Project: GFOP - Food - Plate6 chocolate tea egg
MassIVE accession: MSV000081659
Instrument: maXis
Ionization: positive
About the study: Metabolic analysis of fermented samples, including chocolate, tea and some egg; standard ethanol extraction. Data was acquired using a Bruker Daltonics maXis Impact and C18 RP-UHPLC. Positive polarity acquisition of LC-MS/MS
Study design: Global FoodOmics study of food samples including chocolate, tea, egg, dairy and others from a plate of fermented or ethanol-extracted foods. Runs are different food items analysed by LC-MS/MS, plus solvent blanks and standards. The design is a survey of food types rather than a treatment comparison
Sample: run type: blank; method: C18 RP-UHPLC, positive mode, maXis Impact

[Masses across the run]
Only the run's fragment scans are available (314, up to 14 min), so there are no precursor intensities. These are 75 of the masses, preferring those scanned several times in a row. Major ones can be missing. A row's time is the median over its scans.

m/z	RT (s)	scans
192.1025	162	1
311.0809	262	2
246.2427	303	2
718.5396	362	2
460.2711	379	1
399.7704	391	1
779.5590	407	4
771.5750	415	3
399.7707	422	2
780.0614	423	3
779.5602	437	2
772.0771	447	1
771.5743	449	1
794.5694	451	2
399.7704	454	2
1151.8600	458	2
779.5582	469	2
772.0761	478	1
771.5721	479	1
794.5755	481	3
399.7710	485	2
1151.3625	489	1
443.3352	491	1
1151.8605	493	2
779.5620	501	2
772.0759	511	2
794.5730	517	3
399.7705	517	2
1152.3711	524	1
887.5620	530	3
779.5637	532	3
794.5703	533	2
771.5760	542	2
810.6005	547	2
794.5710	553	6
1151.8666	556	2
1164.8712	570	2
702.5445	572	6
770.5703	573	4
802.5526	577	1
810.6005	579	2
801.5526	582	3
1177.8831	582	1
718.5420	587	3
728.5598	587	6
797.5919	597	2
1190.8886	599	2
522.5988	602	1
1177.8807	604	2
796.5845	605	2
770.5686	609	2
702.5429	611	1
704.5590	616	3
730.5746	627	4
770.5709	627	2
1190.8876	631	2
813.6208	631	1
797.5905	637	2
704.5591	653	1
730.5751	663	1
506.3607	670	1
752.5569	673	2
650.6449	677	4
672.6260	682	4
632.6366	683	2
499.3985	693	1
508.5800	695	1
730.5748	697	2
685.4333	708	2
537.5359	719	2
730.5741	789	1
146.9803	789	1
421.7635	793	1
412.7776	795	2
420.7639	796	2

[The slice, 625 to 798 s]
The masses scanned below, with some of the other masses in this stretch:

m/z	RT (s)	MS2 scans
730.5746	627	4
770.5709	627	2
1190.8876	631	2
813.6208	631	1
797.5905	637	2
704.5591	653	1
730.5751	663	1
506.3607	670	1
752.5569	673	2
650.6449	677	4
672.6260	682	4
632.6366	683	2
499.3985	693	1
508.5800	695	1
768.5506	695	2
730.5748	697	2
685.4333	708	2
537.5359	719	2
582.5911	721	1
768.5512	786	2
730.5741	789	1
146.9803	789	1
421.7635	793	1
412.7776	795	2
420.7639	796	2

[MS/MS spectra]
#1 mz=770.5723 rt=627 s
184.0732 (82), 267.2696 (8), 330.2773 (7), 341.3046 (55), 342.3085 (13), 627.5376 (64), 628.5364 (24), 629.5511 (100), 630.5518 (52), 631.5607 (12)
Composition C43H81NO8P+; not identified further. Confidence 1.00. Class: Glycerophospholipids.
Peak formulas, by exact mass: m/z 341.3046 C21H41O3+; m/z 629.5511 C41H73O4+

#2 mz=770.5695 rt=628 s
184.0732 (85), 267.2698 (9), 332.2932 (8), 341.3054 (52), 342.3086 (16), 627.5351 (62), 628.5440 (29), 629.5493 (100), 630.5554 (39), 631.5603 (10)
Composition C43H81NO8P+; not identified further. Confidence 1.00. Class: Glycerophospholipids.
Peak formulas, by exact mass: m/z 341.3054 C21H41O3+; m/z 627.5351 C41H71O4+; m/z 628.5440 C37H75NO4P+; m/z 629.5493 C41H73O4+

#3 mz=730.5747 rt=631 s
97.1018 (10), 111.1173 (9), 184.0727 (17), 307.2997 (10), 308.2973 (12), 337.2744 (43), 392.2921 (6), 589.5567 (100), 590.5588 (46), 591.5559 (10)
Composition C41H81NO7P+; not identified further. Confidence 0.99. Class: Glycerophospholipids.
Peak formulas, by exact mass: m/z 97.1018 C7H13+; m/z 111.1173 C8H15+; m/z 307.2997 C21H39O+; m/z 337.2744 C21H37O3+; m/z 392.2921 C20H43NO4P+; m/z 589.5567 C39H73O3+

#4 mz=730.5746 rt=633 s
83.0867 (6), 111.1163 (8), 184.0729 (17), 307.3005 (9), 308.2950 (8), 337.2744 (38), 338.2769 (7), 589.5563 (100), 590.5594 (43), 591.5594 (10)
Composition C41H81NO7P+; not identified further. Confidence 0.99. Class: Glycerophospholipids.
Peak formulas, by exact mass: m/z 111.1163 C8H15+; m/z 307.3005 C21H39O+; m/z 308.2950 C20H38NO+; m/z 337.2744 C21H37O3+; m/z 589.5563 C39H73O3+

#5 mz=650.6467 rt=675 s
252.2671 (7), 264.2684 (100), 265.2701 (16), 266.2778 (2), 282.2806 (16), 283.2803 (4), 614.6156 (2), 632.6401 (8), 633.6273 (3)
Level 3: Cer 18:1;O2/24:0 | C42H83NO3 | [M+H]+.
Peak formulas, by exact mass: m/z 264.2684 C18H34N+

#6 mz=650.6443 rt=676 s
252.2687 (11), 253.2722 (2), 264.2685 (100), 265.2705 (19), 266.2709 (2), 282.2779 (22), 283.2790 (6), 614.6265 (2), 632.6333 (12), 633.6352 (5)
Level 3: Cer 18:1;O2/24:0 | C42H83NO3 | [M+H]+.
Peak formulas, by exact mass: m/z 252.2687 C17H34N+; m/z 264.2685 C18H34N+; m/z 632.6333 C42H82NO2+

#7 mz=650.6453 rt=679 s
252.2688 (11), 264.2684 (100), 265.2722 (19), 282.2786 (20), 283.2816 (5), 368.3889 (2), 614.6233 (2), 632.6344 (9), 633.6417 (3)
Level 3: Cer 18:1;O2/24:0 | C42H83NO3 | [M+H]+.
Peak formulas, by exact mass: m/z 252.2688 C17H34N+; m/z 264.2684 C18H34N+; m/z 282.2786 C18H36NO+; m/z 632.6344 C42H82NO2+

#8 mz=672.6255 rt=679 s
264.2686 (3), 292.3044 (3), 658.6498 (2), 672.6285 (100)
Elutes with scan 5, and together they fit one molecule, C42H83NO3, as [M+H]+ there and [M+Na]+ here. From this scan alone: Ion formula probably C44H82NO3+. This scan alone may not settle the call.

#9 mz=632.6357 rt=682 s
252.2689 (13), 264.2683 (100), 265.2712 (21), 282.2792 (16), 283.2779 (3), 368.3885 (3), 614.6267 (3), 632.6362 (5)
Level 3: Cer 18:1;O2/24:0 | C42H83NO3 | [M+H-H2O]+.
Peak formulas, by exact mass: m/z 252.2689 C17H34N+; m/z 264.2683 C18H34N+; m/z 282.2792 C18H36NO+; m/z 632.6362 C42H82NO2+ precursor

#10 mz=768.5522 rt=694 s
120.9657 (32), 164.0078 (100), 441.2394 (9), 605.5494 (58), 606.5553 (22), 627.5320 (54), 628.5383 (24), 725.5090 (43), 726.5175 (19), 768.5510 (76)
Composition C41H80NNaO8P+; not identified further. Confidence 0.97. Class: Glycerophospholipids.
Peak formulas, by exact mass: m/z 164.0078 C2H8NNaO4P+; m/z 441.2394 C21H39NaO6P+; m/z 627.5320 C39H72NaO4+; m/z 725.5090 C39H75NaO8P+; m/z 768.5510 C41H80NNaO8P+ precursor

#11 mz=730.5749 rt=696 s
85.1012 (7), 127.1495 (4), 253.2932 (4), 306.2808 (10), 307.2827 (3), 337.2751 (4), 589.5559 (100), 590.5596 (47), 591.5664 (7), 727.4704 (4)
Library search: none. Formula: undetermined. Neutral losses: C2H8NO4P to 589.5559. Fragments with one fitting formula: 85.1012 C6H13+.

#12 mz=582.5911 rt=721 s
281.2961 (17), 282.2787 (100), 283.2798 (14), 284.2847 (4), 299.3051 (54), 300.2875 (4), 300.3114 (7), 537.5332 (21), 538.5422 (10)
Likely N-[2-(hexadecanoylamino)ethyl]octadecanamide, CCCCCCCCCCCCCCCCCC(=O)NCCNC(=O)CCCCCCCCCCCCCCC or a close isomer (C36H72N2O2, [M+NH4]+). Confidence 0.71.
Peak formulas, by exact mass: m/z 281.2961 C18H37N2+; m/z 282.2787 C18H36NO+; m/z 299.3051 C18H39N2O+; m/z 537.5332 C34H69N2O2+

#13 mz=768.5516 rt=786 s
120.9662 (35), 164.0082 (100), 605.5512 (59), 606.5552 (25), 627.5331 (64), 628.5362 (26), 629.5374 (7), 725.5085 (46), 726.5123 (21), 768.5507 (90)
Lipid PE 36:1 (C41H80NO8P, [M+Na]+); chains and positions are not fixed. Confidence 0.94.
Peak formulas, by exact mass: m/z 164.0082 C2H8NNaO4P+; m/z 605.5512 C39H73O4+; m/z 627.5331 C39H72NaO4+; m/z 725.5085 C39H75NaO8P+; m/z 768.5507 C41H80NNaO8P+ precursor

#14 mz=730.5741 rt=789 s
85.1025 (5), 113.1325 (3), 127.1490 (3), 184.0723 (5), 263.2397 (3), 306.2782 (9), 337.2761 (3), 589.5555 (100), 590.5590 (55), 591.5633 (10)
Composition C41H81NO7P+; not identified further. Confidence 1.00. Class: Glycerophospholipids.
Peak formulas, by exact mass: m/z 306.2782 C20H36NO+; m/z 589.5555 C39H73O3+

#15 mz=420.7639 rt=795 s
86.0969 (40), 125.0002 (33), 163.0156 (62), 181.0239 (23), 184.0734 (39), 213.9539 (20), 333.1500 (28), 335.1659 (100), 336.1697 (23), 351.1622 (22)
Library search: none. Formula: undetermined. Fragments with one fitting formula: 86.0969 C5H12N+.

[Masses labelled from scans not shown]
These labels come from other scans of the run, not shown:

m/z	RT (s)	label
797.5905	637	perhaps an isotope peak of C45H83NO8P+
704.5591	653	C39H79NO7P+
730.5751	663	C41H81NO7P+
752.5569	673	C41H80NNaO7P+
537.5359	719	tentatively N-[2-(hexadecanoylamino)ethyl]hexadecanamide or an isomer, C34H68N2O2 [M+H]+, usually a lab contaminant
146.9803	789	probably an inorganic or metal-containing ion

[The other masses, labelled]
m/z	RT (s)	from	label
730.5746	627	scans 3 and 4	C41H81NO7P+
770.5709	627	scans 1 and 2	C43H81NO8P+
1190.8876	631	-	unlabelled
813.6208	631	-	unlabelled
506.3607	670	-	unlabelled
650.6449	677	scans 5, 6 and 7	Cer 18:1;O2/24:0, C42H83NO3 [M+H]+
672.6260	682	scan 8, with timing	tentatively C44H82NO3+, though it may just be [M+Na]+ of the molecule that gives 650.6449 (Cer 18:1;O2/24:0)
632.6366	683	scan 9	Cer 18:1;O2/24:0, C42H83NO3 [M+H-H2O]+
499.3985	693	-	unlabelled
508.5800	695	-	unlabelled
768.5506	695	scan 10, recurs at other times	C41H80NNaO8P+ (perhaps background, or a peak's tail)
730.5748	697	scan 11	unlabelled
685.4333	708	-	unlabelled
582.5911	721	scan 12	likely N-[2-(hexadecanoylamino)ethyl]octadecanamide or an isomer, C36H72N2O2 [M+NH4]+, usually a lab contaminant
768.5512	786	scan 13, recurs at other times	PE 36:1, C41H80NO8P [M+Na]+ (perhaps background, or a peak's tail)
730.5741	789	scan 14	C41H81NO7P+
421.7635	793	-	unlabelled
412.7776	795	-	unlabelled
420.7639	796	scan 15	unlabelled